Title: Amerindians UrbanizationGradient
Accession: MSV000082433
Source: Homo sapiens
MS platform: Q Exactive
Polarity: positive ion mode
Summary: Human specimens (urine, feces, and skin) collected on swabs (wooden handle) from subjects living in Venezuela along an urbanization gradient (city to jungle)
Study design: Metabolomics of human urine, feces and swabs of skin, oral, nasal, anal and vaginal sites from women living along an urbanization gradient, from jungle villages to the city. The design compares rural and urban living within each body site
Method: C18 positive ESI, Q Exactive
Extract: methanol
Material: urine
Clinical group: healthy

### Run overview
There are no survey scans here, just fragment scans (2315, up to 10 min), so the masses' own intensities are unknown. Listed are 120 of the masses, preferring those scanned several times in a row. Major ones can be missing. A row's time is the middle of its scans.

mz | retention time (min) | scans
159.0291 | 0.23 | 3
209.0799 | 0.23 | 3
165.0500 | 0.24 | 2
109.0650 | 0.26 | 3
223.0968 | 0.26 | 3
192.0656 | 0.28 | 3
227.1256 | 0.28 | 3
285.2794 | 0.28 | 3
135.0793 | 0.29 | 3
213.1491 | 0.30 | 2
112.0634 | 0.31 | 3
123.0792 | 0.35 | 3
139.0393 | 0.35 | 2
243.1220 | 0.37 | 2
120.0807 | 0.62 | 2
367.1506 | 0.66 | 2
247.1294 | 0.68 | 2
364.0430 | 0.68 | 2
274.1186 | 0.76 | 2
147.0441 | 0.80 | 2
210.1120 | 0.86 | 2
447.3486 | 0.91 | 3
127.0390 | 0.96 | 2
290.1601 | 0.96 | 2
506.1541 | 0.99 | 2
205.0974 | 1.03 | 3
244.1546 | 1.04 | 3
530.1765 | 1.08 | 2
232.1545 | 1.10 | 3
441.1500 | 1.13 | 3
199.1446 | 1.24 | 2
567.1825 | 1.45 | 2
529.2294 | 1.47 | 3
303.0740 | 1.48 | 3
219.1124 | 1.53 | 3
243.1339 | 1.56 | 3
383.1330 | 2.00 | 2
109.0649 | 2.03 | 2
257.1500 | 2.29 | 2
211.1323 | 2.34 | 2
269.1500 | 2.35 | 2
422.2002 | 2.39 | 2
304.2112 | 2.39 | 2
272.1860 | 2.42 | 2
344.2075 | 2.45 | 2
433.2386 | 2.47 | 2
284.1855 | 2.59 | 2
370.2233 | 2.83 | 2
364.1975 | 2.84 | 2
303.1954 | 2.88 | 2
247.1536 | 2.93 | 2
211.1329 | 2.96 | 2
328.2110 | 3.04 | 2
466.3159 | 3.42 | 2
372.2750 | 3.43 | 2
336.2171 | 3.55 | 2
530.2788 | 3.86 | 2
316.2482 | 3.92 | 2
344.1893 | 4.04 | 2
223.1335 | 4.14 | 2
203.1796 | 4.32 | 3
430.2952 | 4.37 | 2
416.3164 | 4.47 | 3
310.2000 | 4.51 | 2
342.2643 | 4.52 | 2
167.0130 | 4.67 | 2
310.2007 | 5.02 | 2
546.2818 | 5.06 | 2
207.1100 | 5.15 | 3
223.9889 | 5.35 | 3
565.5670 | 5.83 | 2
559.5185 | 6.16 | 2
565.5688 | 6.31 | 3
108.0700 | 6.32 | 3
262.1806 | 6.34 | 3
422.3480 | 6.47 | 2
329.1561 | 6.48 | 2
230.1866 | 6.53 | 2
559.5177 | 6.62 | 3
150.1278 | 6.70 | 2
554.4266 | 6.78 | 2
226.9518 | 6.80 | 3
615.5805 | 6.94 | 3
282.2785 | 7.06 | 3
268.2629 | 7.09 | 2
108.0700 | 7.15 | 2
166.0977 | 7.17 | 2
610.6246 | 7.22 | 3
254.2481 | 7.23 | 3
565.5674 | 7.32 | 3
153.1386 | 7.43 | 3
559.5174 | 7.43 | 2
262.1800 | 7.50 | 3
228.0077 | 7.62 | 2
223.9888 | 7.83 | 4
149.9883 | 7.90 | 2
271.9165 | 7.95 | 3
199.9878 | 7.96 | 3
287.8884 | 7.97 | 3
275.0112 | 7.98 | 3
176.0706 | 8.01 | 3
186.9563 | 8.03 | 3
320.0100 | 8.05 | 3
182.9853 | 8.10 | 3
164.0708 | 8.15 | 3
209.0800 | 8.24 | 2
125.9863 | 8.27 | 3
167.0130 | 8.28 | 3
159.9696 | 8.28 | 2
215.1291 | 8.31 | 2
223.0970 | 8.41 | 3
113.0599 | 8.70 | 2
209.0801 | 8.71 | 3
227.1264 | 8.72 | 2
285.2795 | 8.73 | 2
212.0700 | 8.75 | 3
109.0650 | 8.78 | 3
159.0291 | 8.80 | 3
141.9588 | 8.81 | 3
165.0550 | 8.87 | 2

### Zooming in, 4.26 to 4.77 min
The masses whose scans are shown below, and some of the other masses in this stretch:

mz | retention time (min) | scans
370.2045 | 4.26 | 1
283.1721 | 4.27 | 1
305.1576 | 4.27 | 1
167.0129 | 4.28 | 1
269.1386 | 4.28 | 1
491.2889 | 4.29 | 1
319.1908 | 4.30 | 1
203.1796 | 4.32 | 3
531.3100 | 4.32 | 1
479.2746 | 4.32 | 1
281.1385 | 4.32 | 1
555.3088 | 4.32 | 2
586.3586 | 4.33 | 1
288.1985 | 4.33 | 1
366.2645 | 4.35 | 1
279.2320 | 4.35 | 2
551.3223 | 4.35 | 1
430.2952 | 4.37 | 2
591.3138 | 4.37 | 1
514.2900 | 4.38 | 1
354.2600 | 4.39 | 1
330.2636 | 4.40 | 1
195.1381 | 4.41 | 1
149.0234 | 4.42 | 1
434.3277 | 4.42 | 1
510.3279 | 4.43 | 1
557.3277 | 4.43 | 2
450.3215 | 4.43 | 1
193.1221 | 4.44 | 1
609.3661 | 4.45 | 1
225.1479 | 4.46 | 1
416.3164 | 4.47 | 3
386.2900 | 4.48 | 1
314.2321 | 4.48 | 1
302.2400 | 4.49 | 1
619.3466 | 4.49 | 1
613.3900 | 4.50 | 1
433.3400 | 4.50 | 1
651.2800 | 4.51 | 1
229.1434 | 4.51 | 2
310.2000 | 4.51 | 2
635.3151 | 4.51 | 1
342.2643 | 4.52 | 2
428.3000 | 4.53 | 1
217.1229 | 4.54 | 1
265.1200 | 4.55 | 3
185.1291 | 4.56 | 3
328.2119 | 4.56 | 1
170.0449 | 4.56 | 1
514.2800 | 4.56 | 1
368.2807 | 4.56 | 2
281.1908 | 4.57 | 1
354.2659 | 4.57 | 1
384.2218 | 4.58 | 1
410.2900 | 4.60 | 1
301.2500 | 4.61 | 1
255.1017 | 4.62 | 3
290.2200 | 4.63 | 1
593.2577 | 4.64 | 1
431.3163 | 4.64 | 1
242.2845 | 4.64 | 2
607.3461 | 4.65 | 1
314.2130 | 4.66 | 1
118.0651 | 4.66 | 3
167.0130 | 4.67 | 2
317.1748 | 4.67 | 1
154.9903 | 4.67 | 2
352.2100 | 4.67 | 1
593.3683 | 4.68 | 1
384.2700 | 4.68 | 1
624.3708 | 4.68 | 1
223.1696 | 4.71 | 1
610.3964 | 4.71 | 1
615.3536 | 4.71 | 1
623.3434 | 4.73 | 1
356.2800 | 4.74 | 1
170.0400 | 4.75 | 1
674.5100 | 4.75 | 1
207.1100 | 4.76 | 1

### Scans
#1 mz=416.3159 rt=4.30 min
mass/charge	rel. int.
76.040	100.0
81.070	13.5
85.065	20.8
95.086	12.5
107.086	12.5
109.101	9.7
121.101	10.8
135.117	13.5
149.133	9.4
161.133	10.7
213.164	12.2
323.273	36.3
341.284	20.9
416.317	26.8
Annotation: Ion formula C26H42NO3+; adduct and structure open. Likely class: Steroids and steroid derivatives.
Annotated peaks:
416.317 = precursor
341.284 = C24H37O+ loss of C2H5NO2
323.273 = C24H35+ loss of C2H7NO3
213.164 = C16H21+
161.133 = C12H17+
149.133 = C11H17+
135.117 = C10H15+
121.101 = C9H13+
109.101 = C8H13+
107.086 = C8H11+
95.086 = C7H11+
85.065 = C5H9O+
81.070 = C6H9+
76.040 = C2H6NO2+

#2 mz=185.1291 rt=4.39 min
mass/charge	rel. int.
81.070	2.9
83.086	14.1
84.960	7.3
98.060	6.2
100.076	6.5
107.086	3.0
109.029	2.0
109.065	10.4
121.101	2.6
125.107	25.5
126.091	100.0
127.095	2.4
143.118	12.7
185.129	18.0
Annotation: C9H17N2O2+; most likely C9H16N2O2 as [M+H]+. No structure assigned.
Structure candidates for C9H16N2O2 [M+H]+, most likely first:
N-[3-(2-oxopyrrolidin-1-yl)propyl]acetamide, CC(=O)NCCCN1CCCC1=O: 0.35
something else: 0.65
Annotated peaks:
185.129 = precursor
143.118 = C7H15N2O+ loss of C2H2O
126.091 = C7H12NO+ loss of C2H5NO
125.107 = C7H13N2+ loss of C2H4O2
109.065 = C7H9O+ loss of C2H8N2O
100.076 = C5H10NO+ loss of C4H7NO
98.060 = C5H8NO+ loss of C4H9NO
83.086 = C6H11+

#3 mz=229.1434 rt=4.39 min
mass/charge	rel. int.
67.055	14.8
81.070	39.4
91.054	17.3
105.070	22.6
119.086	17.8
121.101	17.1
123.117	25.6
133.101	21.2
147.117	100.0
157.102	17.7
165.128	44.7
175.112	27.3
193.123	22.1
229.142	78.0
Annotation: [M+H]+ of C12H20O4. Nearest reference: FA 12:2;O2; the fit is partial. Compound class: fatty acid.
Annotated peaks:
229.142 = precursor
193.123 = C12H17O2+ loss of 2 H2O
175.112 = C12H15O+ loss of 3 H2O
165.128 = C11H17O+ loss of CH2O2 + H2O
157.102 = C12H13+
147.117 = C11H15+
133.101 = C10H13+
123.117 = C9H15+
121.101 = C9H13+
119.086 = C9H11+
105.070 = C8H9+
91.054 = C7H7+
81.070 = C6H9+
67.055 = C5H7+

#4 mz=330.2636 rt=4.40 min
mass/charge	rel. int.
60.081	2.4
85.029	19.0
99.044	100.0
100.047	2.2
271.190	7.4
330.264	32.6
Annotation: Ion formula C18H36NO4+; adduct and structure open. Likely class: Fatty Acyls.
Annotated peaks:
330.264 = precursor
271.190 = C15H27O4+ loss of C3H9N
99.044 = C5H7O2+
85.029 = C4H5O2+

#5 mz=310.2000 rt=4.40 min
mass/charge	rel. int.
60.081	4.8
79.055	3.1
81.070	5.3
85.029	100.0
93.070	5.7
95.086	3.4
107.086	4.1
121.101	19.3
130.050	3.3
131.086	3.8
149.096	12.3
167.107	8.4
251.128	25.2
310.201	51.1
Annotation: acylcarnitine; CAR 10:3; C17H27NO4; [M+H]+.
Annotated peaks:
310.201 = precursor
251.128 = C14H19O4+ loss of C3H9N
167.107 = C10H15O2+
149.096 = C10H13O+
121.101 = C9H13+
107.086 = C8H11+
93.070 = C7H9+
85.029 = C4H5O2+
81.070 = C6H9+
60.081 = C3H10N+

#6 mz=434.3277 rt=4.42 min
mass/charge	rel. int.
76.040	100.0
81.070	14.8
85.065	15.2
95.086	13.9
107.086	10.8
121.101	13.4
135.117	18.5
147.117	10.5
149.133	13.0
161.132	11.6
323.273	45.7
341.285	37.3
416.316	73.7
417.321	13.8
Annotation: Putatively Glycolithocholic acid (C26H43NO4, [M+H]+): CC(CCC(=O)NCC(=O)O)C1CCC2C3CCC4CC(O)CCC4(C)C3CCC12C. Belongs to Steroids and steroid derivatives.
Annotated peaks:
416.316 = C26H42NO3+ loss of H2O
341.285 = C24H37O+ loss of C2H7NO3
323.273 = C24H35+
161.132 = C12H17+
149.133 = C11H17+
147.117 = C11H15+
135.117 = C10H15+
121.101 = C9H13+
107.086 = C8H11+
95.086 = C7H11+
85.065 = C5H9O+
81.070 = C6H9+
76.040 = C2H6NO2+

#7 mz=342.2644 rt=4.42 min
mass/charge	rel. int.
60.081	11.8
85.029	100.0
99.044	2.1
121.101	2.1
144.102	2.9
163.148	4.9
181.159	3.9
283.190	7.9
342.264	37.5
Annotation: acylcarnitine; CAR 12:1; C19H35NO4; [M+H]+.
Annotated peaks:
342.264 = precursor
283.190 = C16H27O4+ loss of C3H9N
163.148 = C12H19+
85.029 = C4H5O2+
60.081 = C3H10N+

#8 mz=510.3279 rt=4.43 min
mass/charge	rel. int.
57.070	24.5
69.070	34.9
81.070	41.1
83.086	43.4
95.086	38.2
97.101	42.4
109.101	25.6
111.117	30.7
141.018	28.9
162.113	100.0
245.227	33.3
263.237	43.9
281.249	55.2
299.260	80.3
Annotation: Ion formula C24H48NO10+; adduct and structure open. Likely class: Fatty Acyls.
Annotated peaks:
299.260 = C21H33N+•
263.237 = C18H31O+
245.227 = C18H29+
162.113 = C7H16NO3+
141.018 = C6H5O4+
111.117 = C8H15+
109.101 = C8H13+
97.101 = C7H13+
95.086 = C7H11+
83.086 = C6H11+
81.070 = C6H9+
69.070 = C5H9+
57.070 = C4H9+

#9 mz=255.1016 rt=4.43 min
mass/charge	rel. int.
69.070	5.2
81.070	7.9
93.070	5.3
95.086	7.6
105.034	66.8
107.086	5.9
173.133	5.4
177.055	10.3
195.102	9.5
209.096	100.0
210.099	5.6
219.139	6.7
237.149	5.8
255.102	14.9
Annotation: [M+H]+ of C16H14O3, probably Ketoprofen, CC(C(=O)O)c1cccc(C(=O)c2ccccc2)c1. Likely class: Benzene and substituted derivatives.
Structure candidates for C16H14O3 [M+H]+, most likely first:
Ketoprofen, CC(C(=O)O)c1cccc(C(=O)c2ccccc2)c1: 0.72
something else: 0.28
Annotated peaks:
255.102 = precursor
209.096 = C15H13O+ loss of CH2O2
177.055 = C10H9O3+ (piece *C(=O)c1cccc(C(C)C(=O)O)c1)
107.086 = C8H11+
105.034 = C7H5O+ benzoyl
93.070 = C7H9+
81.070 = C6H9+
69.070 = C5H9+

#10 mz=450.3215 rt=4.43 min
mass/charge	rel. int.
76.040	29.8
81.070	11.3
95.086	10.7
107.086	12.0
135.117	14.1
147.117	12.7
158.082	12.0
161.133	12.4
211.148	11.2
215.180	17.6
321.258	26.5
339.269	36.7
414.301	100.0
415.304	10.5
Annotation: Level 2: Glycoursodeoxycholic acid | C26H43NO5 | [M+H]+ | CC(CCC(=O)NCC(=O)O)C1CCC2C3C(O)CC4CC(O)CCC4(C)C3CCC12C Could also be glycodeoxycholic acid (CC(CCC(=O)NCC(=O)O)C1CCC2C3CCC4CC(O)CCC4(C)C3CC(O)C12C). Compound class: Steroids and steroid derivatives.
Annotated peaks:
414.301 = C26H40NO3+ loss of 2 H2O
339.269 = C24H35O+
321.258 = C24H33+
215.180 = C16H23+
211.148 = C16H19+
161.133 = C12H17+
158.082 = C7H12NO3+
147.117 = C11H15+
135.117 = C10H15+
107.086 = C8H11+
95.086 = C7H11+
81.070 = C6H9+
76.040 = C2H6NO2+

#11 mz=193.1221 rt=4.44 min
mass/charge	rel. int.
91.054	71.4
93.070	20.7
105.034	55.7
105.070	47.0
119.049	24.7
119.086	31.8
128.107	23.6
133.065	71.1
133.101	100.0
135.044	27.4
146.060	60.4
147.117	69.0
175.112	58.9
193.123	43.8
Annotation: Ion formula C12H17O2+; adduct and structure open.
Annotated peaks:
193.123 = precursor
175.112 = C12H15O+ loss of H2O
147.117 = C11H15+ loss of CH2O2
135.044 = C8H7O2+ loss of C4H10
133.101 = C10H13+ loss of C2H4O2
133.065 = C9H9O+ loss of C3H8O
119.086 = C9H11+ loss of C3H6O2
119.049 = C8H7O+ loss of C4H10O
105.070 = C8H9+ loss of C4H8O2
105.034 = C7H5O+ loss of C5H12O
93.070 = C7H9+
91.054 = C7H7+

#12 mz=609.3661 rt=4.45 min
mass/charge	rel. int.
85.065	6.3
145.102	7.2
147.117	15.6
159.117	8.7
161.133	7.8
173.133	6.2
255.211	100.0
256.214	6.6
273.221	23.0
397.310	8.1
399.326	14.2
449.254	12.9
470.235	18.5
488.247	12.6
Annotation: C33H53O10+; most likely C33H52O10 as [M+H]+. No structure assigned. A better scan would help confirm this.
Annotated peaks:
449.254 = C25H37O7+
399.326 = C27H43O2+
397.310 = C27H41O2+
273.221 = C19H29O+
255.211 = C19H27+
173.133 = C13H17+
161.133 = C12H17+
159.117 = C12H15+
147.117 = C11H15+
145.102 = C11H13+
85.065 = C5H9O+

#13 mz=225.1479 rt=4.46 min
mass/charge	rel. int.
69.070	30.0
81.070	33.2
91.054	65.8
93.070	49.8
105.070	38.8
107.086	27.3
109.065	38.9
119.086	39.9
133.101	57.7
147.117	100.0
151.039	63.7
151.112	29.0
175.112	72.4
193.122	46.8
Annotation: Ion formula C13H21O3+; adduct and structure open.
Annotated peaks:
193.122 = C12H17O2+ loss of CH4O
175.112 = C12H15O+
151.112 = C10H15O+ loss of C3H6O2
147.117 = C11H15+ loss of C2H6O3
133.101 = C10H13+ loss of C3H8O3
119.086 = C9H11+
109.065 = C7H9O+
107.086 = C8H11+
105.070 = C8H9+
93.070 = C7H9+
91.054 = C7H7+
81.070 = C6H9+
69.070 = C5H9+

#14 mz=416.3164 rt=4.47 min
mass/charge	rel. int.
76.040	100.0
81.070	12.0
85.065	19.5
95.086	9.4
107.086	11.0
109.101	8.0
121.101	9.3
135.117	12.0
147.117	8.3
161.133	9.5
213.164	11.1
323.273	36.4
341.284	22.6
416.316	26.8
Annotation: Comes out with scan 6, and the two masses fit one molecule, C26H43NO4, as [M+H]+ there and [M+H-H2O]+ here. That would make the ion C26H42NO3+.
Annotated peaks:
416.316 = precursor
341.284 = C24H37O+ loss of C2H5NO2
323.273 = C24H35+ loss of C2H7NO3
213.164 = C16H21+
161.133 = C12H17+
147.117 = C11H15+
135.117 = C10H15+
121.101 = C9H13+
109.101 = C8H13+
107.086 = C8H11+
95.086 = C7H11+
85.065 = C5H9O+
81.070 = C6H9+
76.040 = C2H6NO2+

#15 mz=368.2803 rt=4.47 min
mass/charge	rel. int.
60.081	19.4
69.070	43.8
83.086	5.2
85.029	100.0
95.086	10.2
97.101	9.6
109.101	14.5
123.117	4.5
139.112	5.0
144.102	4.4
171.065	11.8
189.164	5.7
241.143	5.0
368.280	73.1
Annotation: [M+H]+ of CAR 14:2, C21H37NO4 (rule-based lipid annotation).
Annotated peaks:
368.280 = precursor
241.143 = C13H21O4+
189.164 = C14H21+
171.065 = C8H11O4+
144.102 = C7H14NO2+
139.112 = C9H15O+
123.117 = C9H15+
109.101 = C8H13+
97.101 = C7H13+
95.086 = C7H11+
85.029 = C4H5O2+
83.086 = C6H11+
69.070 = C5H9+
60.081 = C3H10N+

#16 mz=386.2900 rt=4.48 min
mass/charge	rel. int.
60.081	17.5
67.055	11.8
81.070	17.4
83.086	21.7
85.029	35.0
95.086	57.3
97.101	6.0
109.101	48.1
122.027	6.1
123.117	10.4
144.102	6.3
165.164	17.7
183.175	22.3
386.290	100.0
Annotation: Level 3: CAR 14:1;O | C21H39NO5 | [M+H]+.
Annotated peaks:
386.290 = precursor
183.175 = C12H23O+
165.164 = C12H21+
144.102 = C7H14NO2+
123.117 = C9H15+
109.101 = C8H13+
97.101 = C7H13+
95.086 = C7H11+
85.029 = C4H5O2+
83.086 = C6H11+
81.070 = C6H9+
67.055 = C5H7+
60.081 = C3H10N+

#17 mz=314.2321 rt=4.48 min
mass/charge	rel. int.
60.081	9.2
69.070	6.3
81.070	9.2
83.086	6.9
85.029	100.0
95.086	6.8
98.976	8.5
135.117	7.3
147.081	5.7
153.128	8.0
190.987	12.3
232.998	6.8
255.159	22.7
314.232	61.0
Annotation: Lipid: CAR 10:1 (C17H31NO4, [M+H]+). The chain is known only by its carbons and double bonds.
Annotated peaks:
314.232 = precursor
255.159 = C14H23O4+ loss of C3H9N
153.128 = C10H17O+
147.081 = C10H11O+
135.117 = C10H15+
95.086 = C7H11+
85.029 = C4H5O2+
83.086 = C6H11+
81.070 = C6H9+
69.070 = C5H9+
60.081 = C3H10N+

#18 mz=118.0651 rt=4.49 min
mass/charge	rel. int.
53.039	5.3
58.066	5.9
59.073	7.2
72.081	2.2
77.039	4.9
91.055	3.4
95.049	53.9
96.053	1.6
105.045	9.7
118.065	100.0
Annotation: Ion formula probably C8H8N+.

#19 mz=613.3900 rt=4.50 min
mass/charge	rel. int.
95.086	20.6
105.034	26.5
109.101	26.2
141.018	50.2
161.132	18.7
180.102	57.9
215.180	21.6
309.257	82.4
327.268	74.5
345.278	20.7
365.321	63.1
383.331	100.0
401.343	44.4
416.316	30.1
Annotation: Small ions: 161.132 C12H17+, 109.101 C8H13+, 95.086 C7H11+. Ranked ion formulas (unconfirmed): C32H57N2O7S+ 0.08. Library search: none.

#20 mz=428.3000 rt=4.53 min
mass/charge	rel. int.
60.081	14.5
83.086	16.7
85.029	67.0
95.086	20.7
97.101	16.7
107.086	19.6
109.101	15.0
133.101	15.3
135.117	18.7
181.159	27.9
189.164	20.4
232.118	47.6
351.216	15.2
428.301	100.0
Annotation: CAR 16:2;O2, C23H41NO6, [M+H]+; acylcarnitine by its class-specific fragments.
Annotated peaks:
428.301 = precursor
351.216 = C20H31O5+
232.118 = C10H18NO5+
189.164 = C14H21+
181.159 = C12H21O+
135.117 = C10H15+
133.101 = C10H13+
109.101 = C8H13+
107.086 = C8H11+
97.101 = C7H13+
95.086 = C7H11+
85.029 = C4H5O2+
83.086 = C6H11+
60.081 = C3H10N+

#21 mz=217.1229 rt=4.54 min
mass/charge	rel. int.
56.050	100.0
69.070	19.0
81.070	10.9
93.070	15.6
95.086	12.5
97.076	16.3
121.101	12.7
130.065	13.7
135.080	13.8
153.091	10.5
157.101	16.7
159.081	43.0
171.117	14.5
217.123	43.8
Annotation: Ion formula probably C14H17O2+.
Structure candidates for C14H16O2 [M+H]+, most likely first:
Acylfulvene, CC1=CC2=C(C)C3(CC3)C(C)(O)C(=O)C2=C1: 0.22
something else: 0.78
Annotated peaks:
217.123 = precursor
171.117 = C13H15+ loss of CH2O2
159.081 = C11H11O+ loss of C3H6O
157.101 = C12H13+ loss of C2H4O2
153.091 = C9H13O2+ loss of C5H4
135.080 = C9H11O+ loss of C5H6O
121.101 = C9H13+ loss of C5H4O2
95.086 = C7H11+
93.070 = C7H9+
81.070 = C6H9+
69.070 = C5H9+

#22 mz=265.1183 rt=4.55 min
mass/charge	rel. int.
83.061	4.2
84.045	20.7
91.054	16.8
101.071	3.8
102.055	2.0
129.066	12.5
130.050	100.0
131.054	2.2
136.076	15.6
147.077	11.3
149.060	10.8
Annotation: [M+H]+ of Phenylacetylglutamine (C13H16N2O4); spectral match. NC(=O)CCC(NC(=O)Cc1ccccc1)C(=O)O. Compound class: Organic acids and derivatives / Carboxylic acids and derivatives.
Annotated peaks:
147.077 = C5H11N2O3+ (piece *NC(CCC(N)=O)C(=O)O)
136.076 = C8H10NO+ (piece *NC(=O)Cc1ccccc1)
130.050 = C5H8NO3+ (piece *C(CCC(N)=O)C(=O)O)
129.066 = C5H9N2O2+
102.055 = C4H8NO2+
101.071 = C4H9N2O+
91.054 = C7H7+ benzyl/tropylium
84.045 = C4H6NO+
83.061 = C4H7N2+

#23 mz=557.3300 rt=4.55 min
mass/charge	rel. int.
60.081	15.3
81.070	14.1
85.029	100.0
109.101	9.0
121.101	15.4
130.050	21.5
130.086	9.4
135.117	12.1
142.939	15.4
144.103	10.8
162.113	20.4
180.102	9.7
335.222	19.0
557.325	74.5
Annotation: Small ions: 162.113 C7H16NO3+, 144.103 C7H14NO2+, 135.117 C10H15+, 130.086 C6H12NO2+, 130.050 C5H8NO3+, 121.101 C9H13+, 109.101 C8H13+, 85.029 C4H5O2+, 81.070 C6H9+, 60.081 C3H10N+. Possible markers: 85.029 (the acylcarnitine marker). Formula: undetermined. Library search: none.

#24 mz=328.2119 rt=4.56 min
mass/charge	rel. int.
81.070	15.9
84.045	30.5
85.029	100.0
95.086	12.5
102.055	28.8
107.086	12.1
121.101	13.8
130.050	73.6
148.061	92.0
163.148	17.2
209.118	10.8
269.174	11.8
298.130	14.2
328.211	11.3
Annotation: acylcarnitine; CAR 10:2;O; C17H29NO5; [M+H]+.
Annotated peaks:
328.211 = precursor
269.174 = C15H25O4+ loss of C2H5NO
209.118 = C12H17O3+
163.148 = C12H19+
148.061 = C5H10NO4+
130.050 = C5H8NO3+
121.101 = C9H13+
107.086 = C8H11+
102.055 = C4H8NO2+
95.086 = C7H11+
85.029 = C4H5O2+
84.045 = C4H6NO+
81.070 = C6H9+

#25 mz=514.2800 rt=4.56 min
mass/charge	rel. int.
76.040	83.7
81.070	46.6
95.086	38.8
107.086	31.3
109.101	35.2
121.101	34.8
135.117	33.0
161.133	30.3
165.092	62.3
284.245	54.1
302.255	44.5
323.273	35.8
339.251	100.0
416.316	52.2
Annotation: Small ions: 161.133 C12H17+, 135.117 C10H15+, 121.101 C9H13+, 109.101 C8H13+, 107.086 C8H11+, 95.086 C7H11+, 81.070 C6H9+, 76.040 C2H6NO2+. Formula: undetermined. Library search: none.

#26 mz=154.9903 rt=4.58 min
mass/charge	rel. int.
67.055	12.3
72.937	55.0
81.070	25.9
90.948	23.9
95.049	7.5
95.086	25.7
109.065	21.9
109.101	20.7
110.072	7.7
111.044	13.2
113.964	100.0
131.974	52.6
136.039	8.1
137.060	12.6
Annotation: Likely iron adduct ion: FeC4H7N2O+.

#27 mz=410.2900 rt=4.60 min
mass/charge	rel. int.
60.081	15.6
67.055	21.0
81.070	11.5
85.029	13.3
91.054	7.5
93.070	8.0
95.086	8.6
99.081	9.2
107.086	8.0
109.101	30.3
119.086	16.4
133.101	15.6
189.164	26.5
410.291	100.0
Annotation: Fragments are those of a acylcarnitine. Mass fits CAR 16:3;O, C23H39NO5, as [M+H]+.
Annotated peaks:
410.291 = precursor
189.164 = C14H21+
133.101 = C10H13+
119.086 = C9H11+
109.101 = C8H13+
107.086 = C8H11+
99.081 = C6H11O+
95.086 = C7H11+
93.070 = C7H9+
91.054 = C7H7+
85.029 = C4H5O2+
81.070 = C6H9+
67.055 = C5H7+
60.081 = C3H10N+

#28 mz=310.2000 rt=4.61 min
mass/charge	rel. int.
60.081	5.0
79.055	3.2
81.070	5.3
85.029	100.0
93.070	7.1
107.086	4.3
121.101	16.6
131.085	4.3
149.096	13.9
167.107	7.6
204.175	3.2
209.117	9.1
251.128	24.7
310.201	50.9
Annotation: Level 3: CAR 10:3 | C17H27NO4 | [M+H]+.
Annotated peaks:
310.201 = precursor
251.128 = C14H19O4+ loss of C3H9N
209.117 = C12H17O3+
167.107 = C10H15O2+
149.096 = C10H13O+
131.085 = C10H11+
121.101 = C9H13+
107.086 = C8H11+
93.070 = C7H9+
85.029 = C4H5O2+
81.070 = C6H9+
60.081 = C3H10N+

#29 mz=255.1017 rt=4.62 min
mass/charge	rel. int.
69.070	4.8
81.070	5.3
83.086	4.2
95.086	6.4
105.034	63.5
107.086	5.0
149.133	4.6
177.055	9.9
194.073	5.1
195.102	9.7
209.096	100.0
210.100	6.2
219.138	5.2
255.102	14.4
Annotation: [M+H]+ of C16H14O3, probably Ketoprofen, CC(C(=O)O)c1cccc(C(=O)c2ccccc2)c1. Likely class: Benzene and substituted derivatives.
Structure candidates for C16H14O3 [M+H]+, most likely first:
Ketoprofen, CC(C(=O)O)c1cccc(C(=O)c2ccccc2)c1: 0.72
something else: 0.28
Annotated peaks:
255.102 = precursor
209.096 = C15H13O+ loss of CH2O2
177.055 = C10H9O3+ (piece *C(=O)c1cccc(C(C)C(=O)O)c1)
107.086 = C8H11+
105.034 = C7H5O+ benzoyl
81.070 = C6H9+
69.070 = C5H9+

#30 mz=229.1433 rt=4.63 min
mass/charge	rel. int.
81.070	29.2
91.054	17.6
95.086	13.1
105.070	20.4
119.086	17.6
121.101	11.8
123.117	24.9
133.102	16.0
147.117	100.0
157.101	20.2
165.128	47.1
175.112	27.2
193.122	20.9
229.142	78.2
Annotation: Tentative: FA 12:2;O2 (C12H20O4, [M+H]+). The places of the oxygens and of any double bond are not determined. (fatty acid).
Annotated peaks:
229.142 = precursor
193.122 = C12H17O2+ loss of 2 H2O
175.112 = C12H15O+ loss of 3 H2O
165.128 = C11H17O+ loss of CH2O2 + H2O
157.101 = C12H13+
147.117 = C11H15+
133.102 = C10H13+
123.117 = C9H15+
121.101 = C9H13+
119.086 = C9H11+
105.070 = C8H9+
95.086 = C7H11+
91.054 = C7H7+
81.070 = C6H9+

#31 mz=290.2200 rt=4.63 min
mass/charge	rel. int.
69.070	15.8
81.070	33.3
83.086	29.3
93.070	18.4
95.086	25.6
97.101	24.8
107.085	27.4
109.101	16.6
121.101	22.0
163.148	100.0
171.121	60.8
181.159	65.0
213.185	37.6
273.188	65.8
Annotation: Small ions: 163.148 C12H19+, 121.101 C9H13+, 109.101 C8H13+, 107.085 C8H11+, 97.101 C7H13+, 95.086 C7H11+, 93.070 C7H9+, 83.086 C6H11+, 81.070 C6H9+, 69.070 C5H9+. Formula: undetermined. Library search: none.

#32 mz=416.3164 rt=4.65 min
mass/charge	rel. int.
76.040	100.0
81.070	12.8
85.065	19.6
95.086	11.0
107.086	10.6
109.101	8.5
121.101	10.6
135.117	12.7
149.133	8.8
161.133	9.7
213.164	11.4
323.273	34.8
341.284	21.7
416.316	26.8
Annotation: This mass peaks at the same time as that of scan 6, and the two masses fit one molecule, C26H43NO4, as [M+H]+ there and [M+H-H2O]+ here. That would make the ion C26H42NO3+.
Annotated peaks:
416.316 = precursor
341.284 = C24H37O+ loss of C2H5NO2
323.273 = C24H35+ loss of C2H7NO3
213.164 = C16H21+
161.133 = C12H17+
149.133 = C11H17+
135.117 = C10H15+
121.101 = C9H13+
109.101 = C8H13+
107.086 = C8H11+
95.086 = C7H11+
85.065 = C5H9O+
81.070 = C6H9+
76.040 = C2H6NO2+

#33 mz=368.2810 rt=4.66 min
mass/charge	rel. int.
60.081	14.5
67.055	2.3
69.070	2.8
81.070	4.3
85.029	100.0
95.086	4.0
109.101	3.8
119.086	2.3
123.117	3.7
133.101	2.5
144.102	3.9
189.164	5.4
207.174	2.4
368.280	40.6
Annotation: Lipid: CAR 14:2 (C21H37NO4, [M+H]+).
Annotated peaks:
368.280 = precursor
189.164 = C14H21+
95.086 = C7H11+
85.029 = C4H5O2+
81.070 = C6H9+
60.081 = C3H10N+

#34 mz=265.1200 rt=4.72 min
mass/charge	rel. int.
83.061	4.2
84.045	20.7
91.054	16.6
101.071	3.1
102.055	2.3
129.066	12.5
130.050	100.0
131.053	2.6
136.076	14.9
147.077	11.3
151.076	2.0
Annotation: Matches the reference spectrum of Phenylacetylglutamine. Formula C13H16N2O4, ion [M+H]+, structure NC(=O)CCC(NC(=O)Cc1ccccc1)C(=O)O. Belongs to Organic acids and derivatives > Carboxylic acids and derivatives.
Annotated peaks:
147.077 = C5H11N2O3+ (piece *NC(CCC(N)=O)C(=O)O)
136.076 = C8H10NO+ (piece *NC(=O)Cc1ccccc1)
130.050 = C5H8NO3+ (piece *C(CCC(N)=O)C(=O)O)
129.066 = C5H9N2O2+
102.055 = C4H8NO2+
101.071 = C4H9N2O+
91.054 = C7H7+ benzyl/tropylium
84.045 = C4H6NO+
83.061 = C4H7N2+

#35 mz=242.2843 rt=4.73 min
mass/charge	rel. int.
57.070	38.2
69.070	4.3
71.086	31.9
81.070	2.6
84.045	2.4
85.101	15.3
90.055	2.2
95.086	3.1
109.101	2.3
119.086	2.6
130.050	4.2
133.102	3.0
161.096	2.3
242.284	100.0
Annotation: Ion formula C16H36N+; adduct and structure open. Likely class: Organonitrogen compounds.
Annotated peaks:
242.284 = precursor
85.101 = C6H13+
71.086 = C5H11+
69.070 = C5H9+
57.070 = C4H9+

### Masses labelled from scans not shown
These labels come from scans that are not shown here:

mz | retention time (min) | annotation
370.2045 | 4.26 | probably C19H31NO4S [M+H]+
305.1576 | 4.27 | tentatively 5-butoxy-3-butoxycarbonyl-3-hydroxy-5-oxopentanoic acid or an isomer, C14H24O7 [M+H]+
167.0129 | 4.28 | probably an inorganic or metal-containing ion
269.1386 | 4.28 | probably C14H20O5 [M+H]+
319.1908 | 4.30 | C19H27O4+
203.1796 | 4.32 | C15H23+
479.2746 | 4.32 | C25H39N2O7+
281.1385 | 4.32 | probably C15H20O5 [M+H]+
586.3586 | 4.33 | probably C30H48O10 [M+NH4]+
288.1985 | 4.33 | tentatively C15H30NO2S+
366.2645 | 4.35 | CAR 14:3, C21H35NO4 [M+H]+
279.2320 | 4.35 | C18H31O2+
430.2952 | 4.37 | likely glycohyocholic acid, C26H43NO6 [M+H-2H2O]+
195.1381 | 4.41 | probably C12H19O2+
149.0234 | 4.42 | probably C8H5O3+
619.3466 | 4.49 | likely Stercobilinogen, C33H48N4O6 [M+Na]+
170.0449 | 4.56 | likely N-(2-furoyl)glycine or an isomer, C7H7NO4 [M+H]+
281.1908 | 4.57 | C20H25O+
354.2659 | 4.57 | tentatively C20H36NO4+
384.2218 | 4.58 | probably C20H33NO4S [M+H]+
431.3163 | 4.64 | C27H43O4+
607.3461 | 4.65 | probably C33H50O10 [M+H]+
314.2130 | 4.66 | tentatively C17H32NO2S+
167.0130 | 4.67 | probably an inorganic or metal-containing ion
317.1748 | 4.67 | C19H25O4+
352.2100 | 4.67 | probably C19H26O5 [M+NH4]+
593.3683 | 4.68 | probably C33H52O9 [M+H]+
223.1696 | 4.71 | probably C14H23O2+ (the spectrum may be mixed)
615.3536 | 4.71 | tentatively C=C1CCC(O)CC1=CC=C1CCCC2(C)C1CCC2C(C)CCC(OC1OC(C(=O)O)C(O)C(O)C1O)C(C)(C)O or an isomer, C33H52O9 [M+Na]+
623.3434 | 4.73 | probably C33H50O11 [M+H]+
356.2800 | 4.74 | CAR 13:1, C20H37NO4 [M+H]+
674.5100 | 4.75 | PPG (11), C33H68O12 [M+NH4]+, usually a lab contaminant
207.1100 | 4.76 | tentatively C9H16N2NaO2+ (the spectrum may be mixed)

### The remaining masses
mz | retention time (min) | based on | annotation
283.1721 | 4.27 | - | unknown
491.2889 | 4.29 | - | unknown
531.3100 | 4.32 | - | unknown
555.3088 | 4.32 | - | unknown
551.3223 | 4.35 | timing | probably [M+H-H2O]+ of the molecule that gives 586.3586 (C30H48O10)
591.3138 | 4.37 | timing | probably [M+Na]+ of the molecule that gives 586.3586 (C30H48O10)
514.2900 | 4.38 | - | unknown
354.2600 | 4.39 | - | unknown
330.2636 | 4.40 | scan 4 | C18H36NO4+
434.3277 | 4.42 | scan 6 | putatively Glycolithocholic acid, C26H43NO4 [M+H]+
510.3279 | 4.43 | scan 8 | C24H48NO10+
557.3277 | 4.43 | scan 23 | unknown
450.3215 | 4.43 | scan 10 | putatively Glycoursodeoxycholic acid or an isomer, C26H43NO5 [M+H]+
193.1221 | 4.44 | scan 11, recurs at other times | C12H17O2+ (perhaps background, or a peak's tail)
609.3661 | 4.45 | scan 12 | probably C33H52O10 [M+H]+
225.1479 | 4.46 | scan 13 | C13H21O3+
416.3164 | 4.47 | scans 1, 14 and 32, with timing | probably [M+H-H2O]+ of the molecule that gives 434.3277 (putatively Glycolithocholic acid)
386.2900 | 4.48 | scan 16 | CAR 14:1;O, C21H39NO5 [M+H]+
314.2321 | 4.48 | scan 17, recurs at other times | CAR 10:1, C17H31NO4 [M+H]+ (perhaps background, or a peak's tail)
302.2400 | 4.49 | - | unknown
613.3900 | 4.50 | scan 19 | unknown
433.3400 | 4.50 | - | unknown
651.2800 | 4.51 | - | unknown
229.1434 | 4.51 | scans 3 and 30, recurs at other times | tentatively FA 12:2;O2 or an isomer, C12H20O4 [M+H]+ (perhaps background, or a peak's tail)
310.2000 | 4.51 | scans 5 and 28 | CAR 10:3, C17H27NO4 [M+H]+
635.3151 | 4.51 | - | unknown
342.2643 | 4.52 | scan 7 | CAR 12:1, C19H35NO4 [M+H]+
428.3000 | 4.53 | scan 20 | CAR 16:2;O2, C23H41NO6 [M+H]+
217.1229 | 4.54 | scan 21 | tentatively C14H17O2+
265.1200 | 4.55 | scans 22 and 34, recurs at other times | putatively Phenylacetylglutamine, C13H16N2O4 [M+H]+ (perhaps background, or a peak's tail)
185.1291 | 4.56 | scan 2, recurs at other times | probably C9H16N2O2 [M+H]+ (perhaps background, or a peak's tail)
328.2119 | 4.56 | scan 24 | CAR 10:2;O, C17H29NO5 [M+H]+
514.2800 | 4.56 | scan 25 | unknown
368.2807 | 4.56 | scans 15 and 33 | CAR 14:2, C21H37NO4 [M+H]+
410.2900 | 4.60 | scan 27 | CAR 16:3;O, C23H39NO5 [M+H]+
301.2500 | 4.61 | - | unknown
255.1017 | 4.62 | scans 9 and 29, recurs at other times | likely Ketoprofen, C16H14O3 [M+H]+ (perhaps background, or a peak's tail)
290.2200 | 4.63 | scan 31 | unknown
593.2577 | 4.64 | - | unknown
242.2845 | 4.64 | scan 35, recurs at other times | C16H36N+ (perhaps background, or a peak's tail)
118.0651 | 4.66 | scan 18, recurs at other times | tentatively C8H8N+ (perhaps background, or a peak's tail)
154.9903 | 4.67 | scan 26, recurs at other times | probably an iron adduct ion (perhaps background, or a peak's tail)
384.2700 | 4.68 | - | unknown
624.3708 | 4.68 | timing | probably [M+NH4]+ of the molecule that gives 607.3461 (C33H50O10)
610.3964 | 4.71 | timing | probably [M+NH4]+ of the molecule that gives 615.3536 (C33H52O9)
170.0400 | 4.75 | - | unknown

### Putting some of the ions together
- At 4.33 min, 3 masses probably come from one molecule, C30H48O10: 586.3586 [M+NH4]+, 591.3138 [M+Na]+ and 551.3223 [M+H-H2O]+.
- At 4.42 min, 2 masses probably come from one molecule, putatively Glycolithocholic acid (C26H43NO4): 434.3277 [M+H]+ and 416.3164 [M+H-H2O]+.
- At 4.65 min, 2 masses probably come from one molecule, C33H50O10: 607.3461 [M+H]+ and 624.3708 [M+NH4]+.
- At 4.71 min, 2 masses probably come from one molecule, tentatively C=C1CCC(O)CC1=CC=C1CCCC2(C)C1CCC2C(C)CCC(OC1OC(C(=O)O)C(O)C(O)C1O)C(C)(C)O or an isomer (C33H52O9): 615.3536 [M+Na]+ and 610.3964 [M+NH4]+.